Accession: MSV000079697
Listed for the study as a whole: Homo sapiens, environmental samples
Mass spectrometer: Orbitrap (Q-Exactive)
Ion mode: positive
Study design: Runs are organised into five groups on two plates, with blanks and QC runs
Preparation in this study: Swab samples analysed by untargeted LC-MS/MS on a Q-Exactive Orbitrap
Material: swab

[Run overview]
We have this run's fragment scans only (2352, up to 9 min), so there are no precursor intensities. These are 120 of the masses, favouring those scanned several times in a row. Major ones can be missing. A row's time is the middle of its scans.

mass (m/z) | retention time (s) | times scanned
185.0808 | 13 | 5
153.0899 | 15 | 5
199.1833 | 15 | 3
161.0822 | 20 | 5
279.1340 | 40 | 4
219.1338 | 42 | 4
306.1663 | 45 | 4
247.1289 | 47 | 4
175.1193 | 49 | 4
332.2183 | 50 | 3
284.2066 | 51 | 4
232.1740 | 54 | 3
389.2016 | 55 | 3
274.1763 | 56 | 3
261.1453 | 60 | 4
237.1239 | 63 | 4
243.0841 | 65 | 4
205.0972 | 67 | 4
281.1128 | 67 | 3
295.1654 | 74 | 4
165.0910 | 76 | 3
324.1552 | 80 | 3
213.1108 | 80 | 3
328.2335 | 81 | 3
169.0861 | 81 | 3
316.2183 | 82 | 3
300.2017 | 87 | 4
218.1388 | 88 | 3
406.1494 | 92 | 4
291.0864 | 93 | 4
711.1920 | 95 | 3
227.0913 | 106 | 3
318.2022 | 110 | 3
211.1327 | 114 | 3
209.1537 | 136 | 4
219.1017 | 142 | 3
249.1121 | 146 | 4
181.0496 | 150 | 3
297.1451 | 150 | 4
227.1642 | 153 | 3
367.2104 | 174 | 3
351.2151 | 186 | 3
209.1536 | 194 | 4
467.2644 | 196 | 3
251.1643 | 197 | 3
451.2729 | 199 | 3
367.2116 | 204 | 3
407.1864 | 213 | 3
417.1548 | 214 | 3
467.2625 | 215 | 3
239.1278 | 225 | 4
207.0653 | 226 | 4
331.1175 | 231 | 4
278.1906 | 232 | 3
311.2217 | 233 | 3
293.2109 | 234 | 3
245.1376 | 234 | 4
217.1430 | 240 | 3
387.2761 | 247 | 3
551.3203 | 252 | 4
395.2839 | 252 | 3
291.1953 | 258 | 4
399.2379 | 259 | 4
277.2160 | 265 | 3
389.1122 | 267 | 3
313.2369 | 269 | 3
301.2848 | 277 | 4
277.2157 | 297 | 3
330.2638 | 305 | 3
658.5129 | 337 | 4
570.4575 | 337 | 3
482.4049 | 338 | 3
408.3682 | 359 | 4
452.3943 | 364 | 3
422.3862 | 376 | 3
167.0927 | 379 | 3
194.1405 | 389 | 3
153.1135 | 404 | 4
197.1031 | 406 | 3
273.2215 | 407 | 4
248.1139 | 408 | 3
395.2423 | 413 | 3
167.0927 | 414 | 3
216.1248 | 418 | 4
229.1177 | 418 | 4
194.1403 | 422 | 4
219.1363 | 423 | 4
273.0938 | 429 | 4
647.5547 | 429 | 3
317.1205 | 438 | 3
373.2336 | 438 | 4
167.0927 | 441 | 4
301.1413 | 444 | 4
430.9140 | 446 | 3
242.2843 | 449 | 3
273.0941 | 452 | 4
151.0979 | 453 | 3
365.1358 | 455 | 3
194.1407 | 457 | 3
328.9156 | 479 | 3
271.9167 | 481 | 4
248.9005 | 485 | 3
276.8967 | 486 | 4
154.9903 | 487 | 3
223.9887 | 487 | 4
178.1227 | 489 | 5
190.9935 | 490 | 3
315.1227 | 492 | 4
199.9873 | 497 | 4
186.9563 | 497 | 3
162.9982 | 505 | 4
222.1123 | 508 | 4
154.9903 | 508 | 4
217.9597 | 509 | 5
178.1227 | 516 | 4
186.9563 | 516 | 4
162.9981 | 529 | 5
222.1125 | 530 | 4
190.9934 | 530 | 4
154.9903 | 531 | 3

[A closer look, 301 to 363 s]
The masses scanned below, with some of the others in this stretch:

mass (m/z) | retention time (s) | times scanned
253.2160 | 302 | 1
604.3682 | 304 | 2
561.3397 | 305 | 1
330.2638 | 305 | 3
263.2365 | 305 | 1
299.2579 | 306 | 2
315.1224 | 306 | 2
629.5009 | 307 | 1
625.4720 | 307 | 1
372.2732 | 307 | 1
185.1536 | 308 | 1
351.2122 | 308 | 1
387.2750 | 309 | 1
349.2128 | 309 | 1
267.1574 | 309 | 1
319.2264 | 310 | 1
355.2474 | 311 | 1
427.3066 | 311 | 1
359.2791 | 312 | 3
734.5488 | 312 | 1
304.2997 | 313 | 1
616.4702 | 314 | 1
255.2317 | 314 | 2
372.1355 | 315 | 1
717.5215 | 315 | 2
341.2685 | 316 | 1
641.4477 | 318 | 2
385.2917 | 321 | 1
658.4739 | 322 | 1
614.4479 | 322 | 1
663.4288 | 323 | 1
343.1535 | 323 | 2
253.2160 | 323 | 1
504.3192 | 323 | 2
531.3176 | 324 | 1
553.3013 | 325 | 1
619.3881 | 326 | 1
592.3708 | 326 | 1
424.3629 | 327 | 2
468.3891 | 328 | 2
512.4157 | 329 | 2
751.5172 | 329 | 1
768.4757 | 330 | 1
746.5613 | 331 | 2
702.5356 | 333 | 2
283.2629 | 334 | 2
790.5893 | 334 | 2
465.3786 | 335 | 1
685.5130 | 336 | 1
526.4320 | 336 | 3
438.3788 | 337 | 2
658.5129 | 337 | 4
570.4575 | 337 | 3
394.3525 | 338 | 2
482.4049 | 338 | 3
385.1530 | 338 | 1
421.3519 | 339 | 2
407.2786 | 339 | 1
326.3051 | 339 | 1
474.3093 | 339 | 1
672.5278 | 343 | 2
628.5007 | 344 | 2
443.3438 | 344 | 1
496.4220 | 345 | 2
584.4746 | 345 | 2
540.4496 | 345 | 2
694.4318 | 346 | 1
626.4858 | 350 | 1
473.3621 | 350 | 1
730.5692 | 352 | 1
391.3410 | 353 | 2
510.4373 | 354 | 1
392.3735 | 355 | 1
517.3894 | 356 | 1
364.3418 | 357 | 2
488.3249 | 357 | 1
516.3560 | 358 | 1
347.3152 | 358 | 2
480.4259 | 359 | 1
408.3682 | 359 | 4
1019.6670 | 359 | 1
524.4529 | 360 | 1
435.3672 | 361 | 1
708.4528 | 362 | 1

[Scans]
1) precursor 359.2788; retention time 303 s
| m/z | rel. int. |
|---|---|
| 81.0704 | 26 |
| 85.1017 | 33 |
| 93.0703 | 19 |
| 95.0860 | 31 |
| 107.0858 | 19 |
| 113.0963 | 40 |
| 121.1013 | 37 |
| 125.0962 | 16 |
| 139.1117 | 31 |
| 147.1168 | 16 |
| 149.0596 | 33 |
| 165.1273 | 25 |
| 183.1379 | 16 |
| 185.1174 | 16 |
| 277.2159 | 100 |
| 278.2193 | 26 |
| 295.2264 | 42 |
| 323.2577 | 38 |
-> C20H39O5+; most likely C20H38O5 as [M+H]+. No structure assigned.
Peak formulas, by exact mass:
- m/z 81.0704 C6H9+
- m/z 85.1017 C6H13+
- m/z 93.0703 C7H9+
- m/z 95.0860 C7H11+
- m/z 107.0858 C8H11+
- m/z 113.0963 C7H13O+
- m/z 121.1013 C9H13+
- m/z 125.0962 C8H13O+
- m/z 139.1117 C9H15O+
- m/z 147.1168 C11H15+
- m/z 149.0596 C9H9O2+
- m/z 165.1273 C11H17O+
- m/z 183.1379 C11H19O2+ (loss of C9H20O3)
- m/z 185.1174 C10H17O3+ (loss of C10H22O2)
- m/z 277.2159 C18H29O2+
- m/z 295.2264 C18H31O3+
- m/z 323.2577 C20H35O3+ (loss of 2 H2O)

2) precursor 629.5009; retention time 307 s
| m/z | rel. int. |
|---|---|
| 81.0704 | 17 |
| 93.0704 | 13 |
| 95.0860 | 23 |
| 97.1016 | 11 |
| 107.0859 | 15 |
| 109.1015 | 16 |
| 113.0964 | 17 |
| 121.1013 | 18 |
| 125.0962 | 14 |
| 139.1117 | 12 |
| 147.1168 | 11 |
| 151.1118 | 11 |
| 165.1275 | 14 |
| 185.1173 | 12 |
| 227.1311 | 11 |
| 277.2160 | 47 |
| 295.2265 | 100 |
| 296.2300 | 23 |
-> Low-mass fragments fit 151.1118 C10H15O+, 147.1168 C11H15+, 125.0962 C8H13O+, 121.1013 C9H13+, 113.0964 C7H13O+, 109.1015 C8H13+, 107.0859 C8H11+, 97.1016 C7H13+, 95.0860 C7H11+, 93.0704 C7H9+, 81.0704 C6H9+. Formula candidates: C37H65N4O4+ 0.10. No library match.

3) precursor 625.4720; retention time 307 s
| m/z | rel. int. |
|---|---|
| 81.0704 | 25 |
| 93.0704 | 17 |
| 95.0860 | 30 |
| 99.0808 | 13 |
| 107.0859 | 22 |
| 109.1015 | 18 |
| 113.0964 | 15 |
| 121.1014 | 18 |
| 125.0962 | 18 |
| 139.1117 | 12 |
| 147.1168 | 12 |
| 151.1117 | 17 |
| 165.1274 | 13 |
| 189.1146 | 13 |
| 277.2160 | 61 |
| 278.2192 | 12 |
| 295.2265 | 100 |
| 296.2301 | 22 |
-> Low-mass fragments fit 147.1168 C11H15+, 125.0962 C8H13O+, 121.1014 C9H13+, 113.0964 C7H13O+, 109.1015 C8H13+, 107.0859 C8H11+, 99.0808 C6H11O+, 95.0860 C7H11+, 93.0704 C7H9+, 81.0704 C6H9+. No formula scored well. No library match.

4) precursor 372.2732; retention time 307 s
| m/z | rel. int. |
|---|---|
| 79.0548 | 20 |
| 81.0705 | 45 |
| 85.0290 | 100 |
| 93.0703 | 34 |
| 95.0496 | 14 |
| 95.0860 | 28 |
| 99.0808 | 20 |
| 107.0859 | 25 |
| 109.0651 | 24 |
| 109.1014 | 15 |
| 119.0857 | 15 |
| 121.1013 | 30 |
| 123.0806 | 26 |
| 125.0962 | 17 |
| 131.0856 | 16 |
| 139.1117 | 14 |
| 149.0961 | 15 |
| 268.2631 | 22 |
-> Best ion formula, uncertain: C20H38NO5+.
Peak formulas, by exact mass:
- m/z 79.0548 C6H7+
- m/z 81.0705 C6H9+
- m/z 85.0290 C4H5O2+
- m/z 93.0703 C7H9+
- m/z 95.0496 C6H7O+
- m/z 95.0860 C7H11+
- m/z 99.0808 C6H11O+
- m/z 107.0859 C8H11+
- m/z 109.0651 C7H9O+
- m/z 109.1014 C8H13+
- m/z 119.0857 C9H11+
- m/z 121.1013 C9H13+
- m/z 123.0806 C8H11O+
- m/z 125.0962 C8H13O+
- m/z 131.0856 C10H11+
- m/z 139.1117 C9H15O+
- m/z 149.0961 C10H13O+
- m/z 268.2631 C17H34NO+ (loss of C3H4O4)

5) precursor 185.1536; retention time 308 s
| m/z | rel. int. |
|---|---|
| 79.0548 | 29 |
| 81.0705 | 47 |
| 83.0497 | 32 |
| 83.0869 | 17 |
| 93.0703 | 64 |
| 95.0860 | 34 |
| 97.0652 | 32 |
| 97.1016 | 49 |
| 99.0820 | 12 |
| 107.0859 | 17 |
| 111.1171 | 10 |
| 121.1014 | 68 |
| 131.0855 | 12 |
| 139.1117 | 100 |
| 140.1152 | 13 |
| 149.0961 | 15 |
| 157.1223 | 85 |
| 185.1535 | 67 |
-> Composition C11H21O2+; not identified further.
Peak formulas, by exact mass:
- m/z 79.0548 C6H7+
- m/z 81.0705 C6H9+ (loss of C5H12O2)
- m/z 83.0497 C5H7O+ (loss of C6H14O)
- m/z 93.0703 C7H9+
- m/z 95.0860 C7H11+ (loss of C4H10O2)
- m/z 97.0652 C6H9O+ (loss of C5H12O)
- m/z 97.1016 C7H13+ (loss of C4H8O2)
- m/z 107.0859 C8H11+
- m/z 111.1171 C8H15+ (loss of C3H6O2)
- m/z 121.1014 C9H13+
- m/z 139.1117 C9H15O+ (loss of C2H6O)
- m/z 157.1223 C9H17O2+ (loss of C2H4)
- m/z 185.1535 C11H21O2+ precursor

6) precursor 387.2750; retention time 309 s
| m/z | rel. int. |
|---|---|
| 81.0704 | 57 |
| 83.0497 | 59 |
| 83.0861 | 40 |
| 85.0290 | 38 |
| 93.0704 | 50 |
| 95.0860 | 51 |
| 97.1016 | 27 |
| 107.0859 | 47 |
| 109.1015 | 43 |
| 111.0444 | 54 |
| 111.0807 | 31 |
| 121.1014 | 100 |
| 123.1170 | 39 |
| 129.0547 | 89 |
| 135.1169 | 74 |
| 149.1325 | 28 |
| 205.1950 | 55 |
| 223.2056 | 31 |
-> Best ion formula, uncertain: C21H39O6+. A better scan would help confirm this.
Peak formulas, by exact mass:
- m/z 81.0704 C6H9+
- m/z 83.0497 C5H7O+
- m/z 83.0861 C6H11+
- m/z 85.0290 C4H5O2+
- m/z 93.0704 C7H9+
- m/z 95.0860 C7H11+
- m/z 97.1016 C7H13+
- m/z 107.0859 C8H11+
- m/z 109.1015 C8H13+
- m/z 111.0444 C6H7O2+
- m/z 111.0807 C7H11O+
- m/z 121.1014 C9H13+
- m/z 123.1170 C9H15+
- m/z 129.0547 C6H9O3+
- m/z 135.1169 C10H15+
- m/z 149.1325 C11H17+
- m/z 205.1950 C15H25+ (loss of C6H14O6)
- m/z 223.2056 C15H27O+ (loss of C6H12O5)

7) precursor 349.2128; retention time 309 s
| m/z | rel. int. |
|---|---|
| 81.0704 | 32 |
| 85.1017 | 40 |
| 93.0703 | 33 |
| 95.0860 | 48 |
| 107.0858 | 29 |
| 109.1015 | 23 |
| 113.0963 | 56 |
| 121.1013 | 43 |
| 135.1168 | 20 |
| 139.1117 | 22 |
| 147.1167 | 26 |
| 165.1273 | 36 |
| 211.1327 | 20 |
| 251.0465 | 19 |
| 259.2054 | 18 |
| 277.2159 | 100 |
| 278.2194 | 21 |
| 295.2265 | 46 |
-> Low-mass fragments fit 147.1167 C11H15+, 135.1168 C10H15+, 121.1013 C9H13+, 113.0963 C7H13O+, 109.1015 C8H13+, 107.0858 C8H11+, 95.0860 C7H11+, 93.0703 C7H9+, 85.1017 C6H13+, 81.0704 C6H9+. Formula candidates: C19H29N2O4+ 0.24. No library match.

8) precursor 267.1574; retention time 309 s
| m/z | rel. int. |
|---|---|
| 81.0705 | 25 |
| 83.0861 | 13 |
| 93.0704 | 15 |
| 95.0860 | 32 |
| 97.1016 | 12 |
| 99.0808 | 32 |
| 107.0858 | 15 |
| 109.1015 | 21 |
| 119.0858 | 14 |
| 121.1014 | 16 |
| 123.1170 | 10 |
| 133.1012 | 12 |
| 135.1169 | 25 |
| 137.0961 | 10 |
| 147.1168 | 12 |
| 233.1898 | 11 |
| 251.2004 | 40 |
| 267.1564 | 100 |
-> Composition C13H24NaO4+; not identified further. Likely class: Fatty Acyls. Another ion of the same compound would help confirm this.
Peak formulas, by exact mass:
- m/z 81.0705 C6H9+ (loss of C7H15NaO4)
- m/z 83.0861 C6H11+ (loss of C7H13NaO4)
- m/z 93.0704 C7H9+
- m/z 95.0860 C7H11+ (loss of C6H13NaO4)
- m/z 97.1016 C7H13+ (loss of C6H11NaO4)
- m/z 99.0808 C6H11O+ (loss of C7H13NaO3)
- m/z 107.0858 C8H11+
- m/z 109.1015 C8H13+ (loss of C5H11NaO4)
- m/z 119.0858 C9H11+
- m/z 121.1014 C9H13+
- m/z 123.1170 C9H15+ (loss of C4H9NaO4)
- m/z 133.1012 C10H13+
- m/z 135.1169 C10H15+
- m/z 137.0961 C9H13O+
- m/z 147.1168 C11H15+
- m/z 267.1564 C13H24NaO4+ precursor

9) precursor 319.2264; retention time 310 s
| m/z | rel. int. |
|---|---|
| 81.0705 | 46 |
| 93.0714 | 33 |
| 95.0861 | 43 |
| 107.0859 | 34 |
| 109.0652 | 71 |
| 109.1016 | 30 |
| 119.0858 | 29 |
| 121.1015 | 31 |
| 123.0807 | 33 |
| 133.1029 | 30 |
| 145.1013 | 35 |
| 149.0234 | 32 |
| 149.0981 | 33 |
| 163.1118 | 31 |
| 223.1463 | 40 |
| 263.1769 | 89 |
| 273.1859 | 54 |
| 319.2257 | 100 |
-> Precursor loses C2H6O to 273.1859. Low-mass fragments fit 163.1118 C11H15O+, 145.1013 C11H13+, 123.0807 C8H11O+, 121.1015 C9H13+, 119.0858 C9H11+, 109.1016 C8H13+, 109.0652 C7H9O+, 107.0859 C8H11+, 95.0861 C7H11+, 81.0705 C6H9+. No formula scored well. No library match.

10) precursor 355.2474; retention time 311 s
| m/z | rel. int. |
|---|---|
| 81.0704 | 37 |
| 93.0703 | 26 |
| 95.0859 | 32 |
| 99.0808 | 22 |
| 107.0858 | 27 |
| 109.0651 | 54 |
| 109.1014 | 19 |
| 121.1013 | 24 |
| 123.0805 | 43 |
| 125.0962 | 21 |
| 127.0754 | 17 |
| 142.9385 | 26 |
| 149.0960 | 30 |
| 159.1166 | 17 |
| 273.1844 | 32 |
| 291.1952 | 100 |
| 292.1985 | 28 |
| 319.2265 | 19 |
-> C20H35O5+; most likely C20H34O5 as [M+H]+. No structure assigned.
Peak formulas, by exact mass:
- m/z 81.0704 C6H9+
- m/z 93.0703 C7H9+
- m/z 95.0859 C7H11+
- m/z 99.0808 C6H11O+
- m/z 107.0858 C8H11+
- m/z 109.0651 C7H9O+
- m/z 109.1014 C8H13+
- m/z 121.1013 C9H13+
- m/z 123.0805 C8H11O+
- m/z 125.0962 C8H13O+
- m/z 127.0754 C7H11O2+
- m/z 149.0960 C10H13O+
- m/z 159.1166 C12H15+
- m/z 273.1844 C18H25O2+
- m/z 291.1952 C18H27O3+
- m/z 319.2265 C20H31O3+ (loss of 2 H2O)

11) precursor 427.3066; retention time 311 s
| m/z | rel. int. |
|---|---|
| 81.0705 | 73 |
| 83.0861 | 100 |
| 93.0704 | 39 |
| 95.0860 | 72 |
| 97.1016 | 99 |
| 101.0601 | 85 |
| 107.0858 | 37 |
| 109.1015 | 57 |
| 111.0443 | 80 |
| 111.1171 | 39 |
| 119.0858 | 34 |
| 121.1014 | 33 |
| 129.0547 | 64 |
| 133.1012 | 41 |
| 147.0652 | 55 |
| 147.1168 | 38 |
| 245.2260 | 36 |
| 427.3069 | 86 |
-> Best ion formula, uncertain: C24H43O6+.
Possible structures for C24H42O6 [M+H]+ (probability):
- 12-(5-carboxypentanoyloxy)octadec-9-enoic acid, CCCCCCC(CC=CCCCCCCCC(=O)O)OC(=O)CCCCC(=O)O (10%)
- not listed (90%)
Peak formulas, by exact mass:
- m/z 81.0705 C6H9+
- m/z 83.0861 C6H11+
- m/z 93.0704 C7H9+
- m/z 95.0860 C7H11+
- m/z 97.1016 C7H13+
- m/z 101.0601 C5H9O2+
- m/z 107.0858 C8H11+
- m/z 109.1015 C8H13+
- m/z 111.0443 C6H7O2+
- m/z 111.1171 C8H15+
- m/z 119.0858 C9H11+
- m/z 121.1014 C9H13+
- m/z 129.0547 C6H9O3+
- m/z 133.1012 C10H13+
- m/z 147.0652 C6H11O4+
- m/z 147.1168 C11H15+
- m/z 245.2260 C18H29+ (loss of C6H14O6)
- m/z 427.3069 C24H43O6+ precursor

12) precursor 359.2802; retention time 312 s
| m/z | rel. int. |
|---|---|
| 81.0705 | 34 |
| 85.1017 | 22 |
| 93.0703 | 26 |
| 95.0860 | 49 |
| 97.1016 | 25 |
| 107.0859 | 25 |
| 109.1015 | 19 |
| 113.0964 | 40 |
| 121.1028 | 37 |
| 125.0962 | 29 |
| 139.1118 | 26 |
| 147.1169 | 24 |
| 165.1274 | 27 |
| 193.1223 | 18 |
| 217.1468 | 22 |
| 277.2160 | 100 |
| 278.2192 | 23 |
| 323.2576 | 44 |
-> Tentatively the lipid FA 18:1;O3 ethyl ester (C20H38O5, [M+H]+).
Peak formulas, by exact mass:
- m/z 81.0705 C6H9+
- m/z 85.1017 C6H13+
- m/z 93.0703 C7H9+
- m/z 95.0860 C7H11+
- m/z 97.1016 C7H13+
- m/z 107.0859 C8H11+
- m/z 109.1015 C8H13+
- m/z 113.0964 C7H13O+
- m/z 125.0962 C8H13O+
- m/z 139.1118 C9H15O+
- m/z 147.1169 C11H15+
- m/z 165.1274 C11H17O+
- m/z 193.1223 C12H17O2+
- m/z 277.2160 C18H29O2+
- m/z 323.2576 C20H35O3+ (loss of 2 H2O)

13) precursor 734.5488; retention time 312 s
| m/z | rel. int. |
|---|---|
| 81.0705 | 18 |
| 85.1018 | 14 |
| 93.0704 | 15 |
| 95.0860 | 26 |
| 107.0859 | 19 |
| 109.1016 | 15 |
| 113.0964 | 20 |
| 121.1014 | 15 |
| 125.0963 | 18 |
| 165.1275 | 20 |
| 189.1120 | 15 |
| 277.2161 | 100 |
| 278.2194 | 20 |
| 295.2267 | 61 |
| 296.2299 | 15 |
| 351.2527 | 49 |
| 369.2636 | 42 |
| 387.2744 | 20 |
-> Low-mass fragments fit 165.1275 C11H17O+, 125.0963 C8H13O+, 121.1014 C9H13+, 113.0964 C7H13O+, 109.1016 C8H13+, 107.0859 C8H11+, 95.0860 C7H11+, 93.0704 C7H9+, 85.1018 C6H13+, 81.0705 C6H9+. No formula scored well. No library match.

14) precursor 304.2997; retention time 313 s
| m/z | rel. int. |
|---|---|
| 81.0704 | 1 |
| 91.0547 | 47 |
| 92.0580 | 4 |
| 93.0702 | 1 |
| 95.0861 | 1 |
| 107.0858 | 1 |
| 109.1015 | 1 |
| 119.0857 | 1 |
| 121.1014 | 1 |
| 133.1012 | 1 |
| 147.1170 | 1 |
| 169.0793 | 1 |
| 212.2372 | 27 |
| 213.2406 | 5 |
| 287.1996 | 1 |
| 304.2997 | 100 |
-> Composition C21H38N+; not identified further.
Peak formulas, by exact mass:
- m/z 91.0547 C7H7+
- m/z 212.2372 C14H30N+ (loss of C7H8)
- m/z 304.2997 C21H38N+ precursor

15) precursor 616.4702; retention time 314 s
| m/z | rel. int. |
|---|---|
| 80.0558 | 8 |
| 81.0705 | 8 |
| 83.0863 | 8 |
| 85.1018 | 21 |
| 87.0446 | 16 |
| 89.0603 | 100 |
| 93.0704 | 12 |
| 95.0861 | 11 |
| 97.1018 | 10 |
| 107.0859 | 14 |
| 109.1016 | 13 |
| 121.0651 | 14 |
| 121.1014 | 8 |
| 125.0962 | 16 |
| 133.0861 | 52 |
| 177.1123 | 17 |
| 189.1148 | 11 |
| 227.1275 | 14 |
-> Low-mass fragments fit 133.0861 C6H13O3+, 125.0962 C8H13O+, 121.1014 C9H13+, 121.0651 C8H9O+, 109.1016 C8H13+, 107.0859 C8H11+, 97.1018 C7H13+, 95.0861 C7H11+, 93.0704 C7H9+, 89.0603 C4H9O2+, 87.0446 C4H7O2+, 85.1018 C6H13+, 83.0863 C6H11+, 81.0705 C6H9+. No formula scored well. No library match.

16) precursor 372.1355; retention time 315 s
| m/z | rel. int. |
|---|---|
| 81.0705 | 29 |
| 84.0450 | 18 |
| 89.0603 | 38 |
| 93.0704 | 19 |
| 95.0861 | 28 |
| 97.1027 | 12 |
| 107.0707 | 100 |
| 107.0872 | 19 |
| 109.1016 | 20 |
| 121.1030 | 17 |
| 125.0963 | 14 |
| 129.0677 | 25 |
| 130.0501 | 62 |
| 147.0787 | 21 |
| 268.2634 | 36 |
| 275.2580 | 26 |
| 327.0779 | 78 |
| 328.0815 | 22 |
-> Precursor loses C2H7N to 327.0779. Low-mass fragments fit 130.0501 C5H8NO3+, 125.0963 C8H13O+, 109.1016 C8H13+, 107.0707 C4H11O3+, 95.0861 C7H11+, 93.0704 C7H9+, 89.0603 C4H9O2+, 84.0450 C4H6NO+, 81.0705 C6H9+. Formula candidates: C19H19FN3O4+ 0.29. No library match.

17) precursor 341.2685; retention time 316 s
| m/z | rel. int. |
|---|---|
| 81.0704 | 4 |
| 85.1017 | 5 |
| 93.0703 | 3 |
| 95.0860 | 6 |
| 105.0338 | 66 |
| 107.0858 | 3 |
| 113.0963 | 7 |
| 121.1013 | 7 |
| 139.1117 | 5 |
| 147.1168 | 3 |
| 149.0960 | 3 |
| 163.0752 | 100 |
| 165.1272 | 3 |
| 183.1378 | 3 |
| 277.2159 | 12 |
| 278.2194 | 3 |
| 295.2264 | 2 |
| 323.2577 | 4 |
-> Composition C20H37O4+; not identified further. A better scan would help confirm this.
Peak formulas, by exact mass:
- m/z 85.1017 C6H13+
- m/z 95.0860 C7H11+
- m/z 105.0338 C7H5O+
- m/z 113.0963 C7H13O+
- m/z 121.1013 C9H13+
- m/z 139.1117 C9H15O+
- m/z 163.0752 C10H11O2+
- m/z 277.2159 C18H29O2+
- m/z 323.2577 C20H35O3+ (loss of H2O)

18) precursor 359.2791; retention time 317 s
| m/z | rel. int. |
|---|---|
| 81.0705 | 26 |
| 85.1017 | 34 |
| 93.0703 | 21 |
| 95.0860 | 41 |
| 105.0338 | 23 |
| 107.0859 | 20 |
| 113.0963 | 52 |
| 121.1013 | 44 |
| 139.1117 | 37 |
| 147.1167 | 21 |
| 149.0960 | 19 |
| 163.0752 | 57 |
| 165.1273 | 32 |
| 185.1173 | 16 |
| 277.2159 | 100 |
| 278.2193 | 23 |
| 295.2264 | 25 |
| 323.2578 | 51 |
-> Tentatively the lipid FA 18:1;O3 ethyl ester (C20H38O5, [M+H]+).
Peak formulas, by exact mass:
- m/z 81.0705 C6H9+
- m/z 85.1017 C6H13+
- m/z 93.0703 C7H9+
- m/z 95.0860 C7H11+
- m/z 105.0338 C7H5O+
- m/z 107.0859 C8H11+
- m/z 113.0963 C7H13O+
- m/z 121.1013 C9H13+
- m/z 139.1117 C9H15O+
- m/z 147.1167 C11H15+
- m/z 149.0960 C10H13O+
- m/z 163.0752 C10H11O2+
- m/z 165.1273 C11H17O+
- m/z 185.1173 C10H17O3+ (loss of C10H22O2)
- m/z 277.2159 C18H29O2+
- m/z 295.2264 C18H31O3+
- m/z 323.2578 C20H35O3+ (loss of 2 H2O)

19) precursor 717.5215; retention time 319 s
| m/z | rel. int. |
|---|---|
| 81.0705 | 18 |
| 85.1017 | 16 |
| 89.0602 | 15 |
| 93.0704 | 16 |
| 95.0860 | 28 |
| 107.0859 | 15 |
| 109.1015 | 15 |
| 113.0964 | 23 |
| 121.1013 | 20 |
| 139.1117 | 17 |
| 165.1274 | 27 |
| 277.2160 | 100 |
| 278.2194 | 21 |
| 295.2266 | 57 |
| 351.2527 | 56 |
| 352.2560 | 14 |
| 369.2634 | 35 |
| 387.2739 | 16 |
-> Low-mass fragments fit 121.1013 C9H13+, 113.0964 C7H13O+, 109.1015 C8H13+, 107.0859 C8H11+, 95.0860 C7H11+, 93.0704 C7H9+, 89.0602 C4H9O2+, 85.1017 C6H13+, 81.0705 C6H9+. No formula scored well. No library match.

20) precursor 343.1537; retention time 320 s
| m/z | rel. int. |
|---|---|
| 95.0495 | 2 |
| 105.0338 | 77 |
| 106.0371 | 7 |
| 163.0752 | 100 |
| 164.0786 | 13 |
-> [M+H]+ of C20H22O5; best candidate, uncertain: Di(propylene glycol) dibenzoate, CC(COCC(C)OC(=O)c1ccccc1)OC(=O)c1ccccc1.
Possible structures for C20H22O5 [M+H]+ (probability):
- Di(propylene glycol) dibenzoate, CC(COCC(C)OC(=O)c1ccccc1)OC(=O)c1ccccc1 (61%)
- 2-(2-benzoyloxypropoxy)propyl benzoate, CC(COC(=O)c1ccccc1)OCC(C)OC(=O)c1ccccc1 (11%)
- 3-(3-benzoyloxypropoxy)propyl benzoate, O=C(OCCCOCCCOC(=O)c1ccccc1)c1ccccc1 (10%)
- 2-(1-benzoyloxypropan-2-yloxy)propyl benzoate, CC(COC(=O)c1ccccc1)OC(C)COC(=O)c1ccccc1 (9%)
- not listed (9%)
Peak formulas, by exact mass:
- m/z 105.0338 C7H5O+
- m/z 163.0752 C10H11O2+ (loss of C10H12O3)

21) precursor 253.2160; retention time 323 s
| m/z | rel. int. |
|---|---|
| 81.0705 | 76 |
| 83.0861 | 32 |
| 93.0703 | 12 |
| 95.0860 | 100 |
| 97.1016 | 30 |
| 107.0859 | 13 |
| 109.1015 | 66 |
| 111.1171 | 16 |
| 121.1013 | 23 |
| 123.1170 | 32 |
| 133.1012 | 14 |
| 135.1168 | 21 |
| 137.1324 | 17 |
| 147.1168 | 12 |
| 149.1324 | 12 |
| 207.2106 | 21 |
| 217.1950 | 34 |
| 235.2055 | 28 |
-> Level 3: related to FA 20:2, with -C4H8 (-56.0626 Da). Ion C16H29O2+, neutral C16H28O2. Reads as C4H8 fewer (shorter chain). The link is tentative.
Peak formulas, by exact mass:
- m/z 81.0705 C6H9+ (loss of C10H20O2)
- m/z 83.0861 C6H11+ (loss of C10H18O2)
- m/z 93.0703 C7H9+ (loss of C9H20O2)
- m/z 95.0860 C7H11+ (loss of C9H18O2)
- m/z 97.1016 C7H13+ (loss of C9H16O2)
- m/z 107.0859 C8H11+ (loss of C8H18O2)
- m/z 109.1015 C8H13+ (loss of C8H16O2)
- m/z 111.1171 C8H15+ (loss of C8H14O2)
- m/z 121.1013 C9H13+ (loss of C7H16O2)
- m/z 123.1170 C9H15+ (loss of C7H14O2)
- m/z 133.1012 C10H13+
- m/z 135.1168 C10H15+ (loss of C6H14O2)
- m/z 137.1324 C10H17+ (loss of C6H12O2)
- m/z 149.1324 C11H17+ (loss of C5H12O2)
- m/z 217.1950 C16H25+ (loss of 2 H2O)
- m/z 235.2055 C16H27O+ (loss of H2O)

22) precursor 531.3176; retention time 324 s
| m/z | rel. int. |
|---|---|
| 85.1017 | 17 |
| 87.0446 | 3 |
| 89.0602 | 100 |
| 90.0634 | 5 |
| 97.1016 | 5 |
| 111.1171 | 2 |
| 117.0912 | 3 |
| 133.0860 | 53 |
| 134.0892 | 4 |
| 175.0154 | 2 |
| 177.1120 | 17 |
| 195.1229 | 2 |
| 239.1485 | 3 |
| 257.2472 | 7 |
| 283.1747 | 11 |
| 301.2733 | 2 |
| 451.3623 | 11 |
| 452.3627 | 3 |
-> [M+H]+ of C24H50O10S; a weak lead is CCCCCCCCCCCCOCCOCCOCCOCCOCCOCCOS(=O)(=O)O or something close to it.
Peak formulas, by exact mass:
- m/z 85.1017 C6H13+
- m/z 89.0602 C4H9O2+
- m/z 97.1016 C7H13+
- m/z 133.0860 C6H13O3+
- m/z 177.1120 C8H17O4+
- m/z 257.2472 C16H33O2+
- m/z 283.1747 C12H27O7+
- m/z 451.3623 C24H51O7+ (loss of SO3)

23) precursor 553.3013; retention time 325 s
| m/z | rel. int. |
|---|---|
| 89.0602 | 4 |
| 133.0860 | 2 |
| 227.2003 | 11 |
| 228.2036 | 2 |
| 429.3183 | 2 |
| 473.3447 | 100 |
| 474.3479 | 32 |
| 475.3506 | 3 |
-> Elutes with scan 22, and together they fit one molecule, C24H50O10S, as [M+H]+ there and [M+Na]+ here. [M+Na]+ of C24H50O10S; a weak lead is CCCCCCCCCCCCOCCOCCOCCOCCOCCOCCOS(=O)(=O)O or something close to it.
Peak formulas, by exact mass:
- m/z 227.2003 C14H27O2+
- m/z 473.3447 C24H50NaO7+ (loss of SO3)

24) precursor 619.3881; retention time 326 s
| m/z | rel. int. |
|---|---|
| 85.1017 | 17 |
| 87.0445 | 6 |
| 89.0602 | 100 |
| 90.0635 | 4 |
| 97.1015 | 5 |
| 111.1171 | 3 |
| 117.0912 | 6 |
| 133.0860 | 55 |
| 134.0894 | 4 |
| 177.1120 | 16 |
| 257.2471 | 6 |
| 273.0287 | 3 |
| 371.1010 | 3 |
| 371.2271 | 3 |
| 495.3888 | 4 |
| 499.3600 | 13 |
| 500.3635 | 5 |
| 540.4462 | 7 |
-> Low-mass fragments fit 117.0912 C6H13O2+, 89.0602 C4H9O2+, 87.0445 C4H7O2+, 85.1017 C6H13+. No formula scored well. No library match.

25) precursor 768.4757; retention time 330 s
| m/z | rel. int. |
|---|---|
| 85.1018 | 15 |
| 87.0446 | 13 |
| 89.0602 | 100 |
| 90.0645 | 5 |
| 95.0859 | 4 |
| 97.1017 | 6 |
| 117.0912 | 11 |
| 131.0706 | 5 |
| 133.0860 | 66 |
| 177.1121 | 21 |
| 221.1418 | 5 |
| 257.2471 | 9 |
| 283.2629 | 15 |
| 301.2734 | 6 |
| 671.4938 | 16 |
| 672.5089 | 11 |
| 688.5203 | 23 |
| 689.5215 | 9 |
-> C34H74NO15S+; most likely C34H70O15S as [M+NH4]+. No structure assigned.
Possible structures for C34H70O15S [M+NH4]+ (probability):
- CCCCCCCCCCCCOCCOCCOCCOCCOCCOCCOCCOCCOCCOCCOCCOS(=O)(=O)O (47%)
- not listed (53%)
Peak formulas, by exact mass:
- m/z 85.1018 C6H13+
- m/z 87.0446 C4H7O2+
- m/z 89.0602 C4H9O2+
- m/z 95.0859 C7H11+
- m/z 97.1017 C7H13+
- m/z 117.0912 C6H13O2+
- m/z 131.0706 C6H11O3+
- m/z 133.0860 C6H13O3+
- m/z 177.1121 C8H17O4+
- m/z 257.2471 C16H33O2+
- m/z 283.2629 C18H35O2+
- m/z 301.2734 C18H37O3+
- m/z 671.4938 C34H71O12+ (loss of H3NO3S)

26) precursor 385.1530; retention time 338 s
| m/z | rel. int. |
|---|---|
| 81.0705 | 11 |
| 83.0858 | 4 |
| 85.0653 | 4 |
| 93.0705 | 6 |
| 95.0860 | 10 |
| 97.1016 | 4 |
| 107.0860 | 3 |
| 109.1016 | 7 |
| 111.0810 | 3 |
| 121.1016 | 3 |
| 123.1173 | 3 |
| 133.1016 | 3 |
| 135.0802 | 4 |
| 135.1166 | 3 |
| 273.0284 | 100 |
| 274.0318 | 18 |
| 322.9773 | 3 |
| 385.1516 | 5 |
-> Low-mass fragments fit 109.1016 C8H13+, 95.0860 C7H11+, 93.0705 C7H9+, 81.0705 C6H9+. No formula scored well. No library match.

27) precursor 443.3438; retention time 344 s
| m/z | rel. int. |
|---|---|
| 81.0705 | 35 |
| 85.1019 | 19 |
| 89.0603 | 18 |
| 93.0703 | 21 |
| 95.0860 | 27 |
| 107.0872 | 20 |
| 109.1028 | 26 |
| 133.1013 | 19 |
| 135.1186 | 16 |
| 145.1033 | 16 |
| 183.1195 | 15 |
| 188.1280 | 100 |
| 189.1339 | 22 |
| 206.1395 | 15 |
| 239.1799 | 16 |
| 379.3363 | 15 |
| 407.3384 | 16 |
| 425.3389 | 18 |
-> Low-mass fragments fit 133.1013 C10H13+, 95.0860 C7H11+, 93.0703 C7H9+, 89.0603 C4H9O2+, 85.1019 C6H13+, 81.0705 C6H9+. No formula scored well. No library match.

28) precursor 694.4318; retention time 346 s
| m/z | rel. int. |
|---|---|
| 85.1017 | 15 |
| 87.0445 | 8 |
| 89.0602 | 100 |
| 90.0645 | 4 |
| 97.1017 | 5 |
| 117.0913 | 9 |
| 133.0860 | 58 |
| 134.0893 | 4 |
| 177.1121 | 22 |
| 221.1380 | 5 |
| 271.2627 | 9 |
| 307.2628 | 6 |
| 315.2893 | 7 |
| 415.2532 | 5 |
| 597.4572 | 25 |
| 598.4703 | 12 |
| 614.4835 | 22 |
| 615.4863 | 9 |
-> Low-mass fragments fit 133.0860 C6H13O3+, 117.0913 C6H13O2+, 89.0602 C4H9O2+, 87.0445 C4H7O2+, 85.1017 C6H13+. Formula candidates: C34H65NO11P+ 0.08. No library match.

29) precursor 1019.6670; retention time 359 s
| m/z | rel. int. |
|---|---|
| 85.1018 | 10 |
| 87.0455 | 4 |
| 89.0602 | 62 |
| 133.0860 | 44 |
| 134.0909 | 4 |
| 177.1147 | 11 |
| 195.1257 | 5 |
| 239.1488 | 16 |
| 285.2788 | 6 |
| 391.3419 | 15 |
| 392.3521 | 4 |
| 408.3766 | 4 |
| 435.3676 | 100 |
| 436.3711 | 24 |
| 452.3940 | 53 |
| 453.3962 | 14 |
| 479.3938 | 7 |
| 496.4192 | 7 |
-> Low-mass fragments fit 133.0860 C6H13O3+, 89.0602 C4H9O2+, 85.1018 C6H13+. No formula scored well. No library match.

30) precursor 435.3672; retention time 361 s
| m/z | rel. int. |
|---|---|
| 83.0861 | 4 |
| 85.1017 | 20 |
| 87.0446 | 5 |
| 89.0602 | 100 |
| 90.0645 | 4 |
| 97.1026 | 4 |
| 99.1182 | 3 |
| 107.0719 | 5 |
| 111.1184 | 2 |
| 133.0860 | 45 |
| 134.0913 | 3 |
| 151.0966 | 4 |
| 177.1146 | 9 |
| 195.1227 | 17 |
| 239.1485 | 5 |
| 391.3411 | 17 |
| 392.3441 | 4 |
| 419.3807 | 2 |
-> [M+H]+ of C24H50O6; a weak lead is CCCCCCCCCCCCCCOCCOCCOCCOCCOCCO or something close to it.
Peak formulas, by exact mass:
- m/z 85.1017 C6H13+
- m/z 87.0446 C4H7O2+
- m/z 151.0966 C6H15O4+
- m/z 195.1227 C8H19O5+
- m/z 239.1485 C10H23O6+ (loss of C14H28)
- m/z 391.3411 C22H47O5+ (loss of C2H4O)

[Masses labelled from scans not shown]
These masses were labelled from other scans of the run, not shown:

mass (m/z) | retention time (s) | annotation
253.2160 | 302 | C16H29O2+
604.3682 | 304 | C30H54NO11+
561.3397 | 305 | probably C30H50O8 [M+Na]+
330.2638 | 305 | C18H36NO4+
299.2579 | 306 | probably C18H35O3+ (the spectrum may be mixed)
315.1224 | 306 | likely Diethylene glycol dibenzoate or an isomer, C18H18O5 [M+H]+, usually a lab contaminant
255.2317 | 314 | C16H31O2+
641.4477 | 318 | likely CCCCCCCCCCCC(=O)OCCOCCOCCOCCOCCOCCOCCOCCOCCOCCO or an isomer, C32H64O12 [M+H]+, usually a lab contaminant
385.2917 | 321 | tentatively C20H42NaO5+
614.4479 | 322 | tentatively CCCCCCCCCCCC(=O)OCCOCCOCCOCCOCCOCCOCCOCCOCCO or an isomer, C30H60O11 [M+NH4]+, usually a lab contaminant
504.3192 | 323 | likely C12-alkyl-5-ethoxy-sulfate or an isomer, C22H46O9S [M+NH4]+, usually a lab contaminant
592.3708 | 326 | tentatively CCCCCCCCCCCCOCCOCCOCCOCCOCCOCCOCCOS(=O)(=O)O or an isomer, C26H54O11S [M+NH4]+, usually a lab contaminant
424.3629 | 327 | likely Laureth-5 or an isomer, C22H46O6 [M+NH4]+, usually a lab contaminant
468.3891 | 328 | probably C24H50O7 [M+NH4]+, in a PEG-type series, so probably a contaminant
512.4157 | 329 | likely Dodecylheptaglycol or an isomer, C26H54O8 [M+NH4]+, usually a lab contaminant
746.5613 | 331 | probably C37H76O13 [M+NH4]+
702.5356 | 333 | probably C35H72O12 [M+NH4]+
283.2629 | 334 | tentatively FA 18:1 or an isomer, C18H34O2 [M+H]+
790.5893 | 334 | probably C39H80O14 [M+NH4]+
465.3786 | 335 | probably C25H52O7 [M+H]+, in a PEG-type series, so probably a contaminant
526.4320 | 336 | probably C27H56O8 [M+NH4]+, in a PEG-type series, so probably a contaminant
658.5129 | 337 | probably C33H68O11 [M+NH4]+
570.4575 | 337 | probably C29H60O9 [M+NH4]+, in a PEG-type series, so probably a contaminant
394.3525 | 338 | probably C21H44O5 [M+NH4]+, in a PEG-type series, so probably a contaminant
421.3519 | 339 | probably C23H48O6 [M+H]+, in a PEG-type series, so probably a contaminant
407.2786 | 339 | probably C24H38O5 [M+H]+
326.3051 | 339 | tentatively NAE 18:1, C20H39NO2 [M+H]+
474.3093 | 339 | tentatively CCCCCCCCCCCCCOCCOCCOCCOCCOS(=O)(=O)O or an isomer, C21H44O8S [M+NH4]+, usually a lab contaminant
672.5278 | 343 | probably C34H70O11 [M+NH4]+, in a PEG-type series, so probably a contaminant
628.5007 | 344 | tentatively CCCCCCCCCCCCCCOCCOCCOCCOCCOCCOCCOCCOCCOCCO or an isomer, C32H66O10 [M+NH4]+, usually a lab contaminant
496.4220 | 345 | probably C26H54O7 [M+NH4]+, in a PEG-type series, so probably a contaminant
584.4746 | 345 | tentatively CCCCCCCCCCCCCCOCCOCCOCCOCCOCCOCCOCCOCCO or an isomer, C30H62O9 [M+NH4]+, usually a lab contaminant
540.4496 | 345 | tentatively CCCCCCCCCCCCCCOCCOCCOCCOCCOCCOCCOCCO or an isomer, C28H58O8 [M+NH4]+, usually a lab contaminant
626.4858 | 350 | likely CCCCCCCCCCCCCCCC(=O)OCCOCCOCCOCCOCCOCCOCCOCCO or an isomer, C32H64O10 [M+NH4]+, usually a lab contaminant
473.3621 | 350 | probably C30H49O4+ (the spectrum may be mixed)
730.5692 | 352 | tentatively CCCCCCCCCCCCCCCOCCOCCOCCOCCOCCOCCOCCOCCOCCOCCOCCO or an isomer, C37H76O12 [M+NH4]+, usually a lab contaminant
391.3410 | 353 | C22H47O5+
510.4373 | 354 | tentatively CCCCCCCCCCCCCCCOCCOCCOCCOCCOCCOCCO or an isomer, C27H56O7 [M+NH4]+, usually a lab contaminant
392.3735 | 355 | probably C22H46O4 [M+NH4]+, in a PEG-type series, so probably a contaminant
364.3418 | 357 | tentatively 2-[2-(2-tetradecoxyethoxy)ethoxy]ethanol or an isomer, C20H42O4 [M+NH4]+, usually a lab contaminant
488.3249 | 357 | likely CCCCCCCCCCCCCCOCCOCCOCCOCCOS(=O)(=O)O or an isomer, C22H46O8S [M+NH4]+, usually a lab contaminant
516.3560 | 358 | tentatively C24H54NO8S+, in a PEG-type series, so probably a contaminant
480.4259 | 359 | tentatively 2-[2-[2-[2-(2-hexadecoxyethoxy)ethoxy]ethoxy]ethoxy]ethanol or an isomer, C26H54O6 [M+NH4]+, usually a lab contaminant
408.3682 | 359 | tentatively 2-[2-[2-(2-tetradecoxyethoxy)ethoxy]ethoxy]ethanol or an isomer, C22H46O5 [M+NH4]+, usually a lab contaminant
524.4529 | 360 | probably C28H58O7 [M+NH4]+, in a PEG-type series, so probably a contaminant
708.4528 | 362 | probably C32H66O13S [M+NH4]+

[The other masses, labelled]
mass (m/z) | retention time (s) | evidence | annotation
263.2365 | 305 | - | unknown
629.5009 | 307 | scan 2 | unknown
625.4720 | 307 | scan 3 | unknown
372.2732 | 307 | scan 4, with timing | probably [M+NH4]+ of the molecule that gives 355.2474 (C20H34O5)
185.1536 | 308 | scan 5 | C11H21O2+
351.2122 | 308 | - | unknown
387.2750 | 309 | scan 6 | tentatively C21H39O6+
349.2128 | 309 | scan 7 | unknown
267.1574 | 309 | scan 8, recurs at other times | probably C13H24NaO4+ (perhaps background, or a peak's tail)
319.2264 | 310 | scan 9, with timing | probably [M+H-2H2O]+ of the molecule that gives 355.2474 (C20H34O5)
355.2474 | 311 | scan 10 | probably C20H34O5 [M+H]+
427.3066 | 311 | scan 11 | tentatively C24H43O6+
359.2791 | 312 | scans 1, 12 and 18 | tentatively FA 18:1;O3 ethyl ester, C20H38O5 [M+H]+
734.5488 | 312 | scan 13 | unknown
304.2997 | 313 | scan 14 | C21H38N+
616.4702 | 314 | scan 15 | unknown
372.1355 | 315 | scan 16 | unknown
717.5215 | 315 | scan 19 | unknown
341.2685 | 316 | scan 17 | probably C20H37O4+
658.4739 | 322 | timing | probably [M+NH4]+ of the molecule that gives 641.4477 (C32H64O12), usually a lab contaminant
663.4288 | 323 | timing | probably [M+Na]+ of the molecule that gives 641.4477 (C32H64O12), usually a lab contaminant
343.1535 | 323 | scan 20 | tentatively Di(propylene glycol) dibenzoate, C20H22O5 [M+H]+, usually a lab contaminant
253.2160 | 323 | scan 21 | C16H29O2+
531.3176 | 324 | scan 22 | tentatively CCCCCCCCCCCCOCCOCCOCCOCCOCCOCCOS(=O)(=O)O or an isomer, C24H50O10S [M+H]+, usually a lab contaminant
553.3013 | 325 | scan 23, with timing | probably [M+Na]+ of the molecule that gives 531.3176 (tentatively CCCCCCCCCCCCOCCOCCOCCOCCOCCOCCOS(=O)(=O)O or an isomer), usually a lab contaminant
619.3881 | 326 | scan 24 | unknown
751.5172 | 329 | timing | probably [M+Na]+ of the molecule that gives 746.5613 (C37H76O13)
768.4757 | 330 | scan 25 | probably C34H70O15S [M+NH4]+, in a PEG-type series, so probably a contaminant
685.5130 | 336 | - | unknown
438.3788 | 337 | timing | probably [M+NH4]+ of the molecule that gives 421.3519 (C23H48O6), in a PEG-type series, so probably a contaminant
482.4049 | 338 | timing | probably [M+NH4]+ of the molecule that gives 465.3786 (C25H52O7), in a PEG-type series, so probably a contaminant
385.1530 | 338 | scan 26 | unknown
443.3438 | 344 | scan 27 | unknown
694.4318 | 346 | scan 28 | unknown
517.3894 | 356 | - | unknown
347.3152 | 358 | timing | probably [M+H]+ of the molecule that gives 364.3418 (tentatively 2-[2-(2-tetradecoxyethoxy)ethoxy]ethanol or an isomer), usually a lab contaminant
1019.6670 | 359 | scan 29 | unknown
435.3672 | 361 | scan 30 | tentatively CCCCCCCCCCCCCCOCCOCCOCCOCCOCCO or an isomer, C24H50O6 [M+H]+, usually a lab contaminant

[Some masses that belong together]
- At 311 s, 3 masses probably come from one molecule, C20H34O5: 355.2474 [M+H]+, 372.2732 [M+NH4]+ and 319.2264 [M+H-2H2O]+.
- At 318 s, 3 masses probably come from one molecule, likely CCCCCCCCCCCC(=O)OCCOCCOCCOCCOCCOCCOCCOCCOCCOCCO or an isomer (C32H64O12), usually a lab contaminant: 641.4477 [M+H]+, 663.4288 [M+Na]+ and 658.4739 [M+NH4]+.
- At 324 s, 2 masses probably come from one molecule, tentatively CCCCCCCCCCCCOCCOCCOCCOCCOCCOCCOS(=O)(=O)O or an isomer (C24H50O10S), usually a lab contaminant: 531.3176 [M+H]+ and 553.3013 [M+Na]+.
- At 331 s, 2 masses probably come from one molecule, C37H76O13: 746.5613 [M+NH4]+ and 751.5172 [M+Na]+.
- At 335 s, 2 masses probably come from one molecule, C25H52O7, in a PEG-type series, so probably a contaminant: 465.3786 [M+H]+ and 482.4049 [M+NH4]+.
- At 339 s, 2 masses probably come from one molecule, C23H48O6, in a PEG-type series, so probably a contaminant: 421.3519 [M+H]+ and 438.3788 [M+NH4]+.
- At 357 s, 2 masses probably come from one molecule, tentatively 2-[2-(2-tetradecoxyethoxy)ethoxy]ethanol or an isomer (C20H42O4), usually a lab contaminant: 364.3418 [M+NH4]+ and 347.3152 [M+H]+.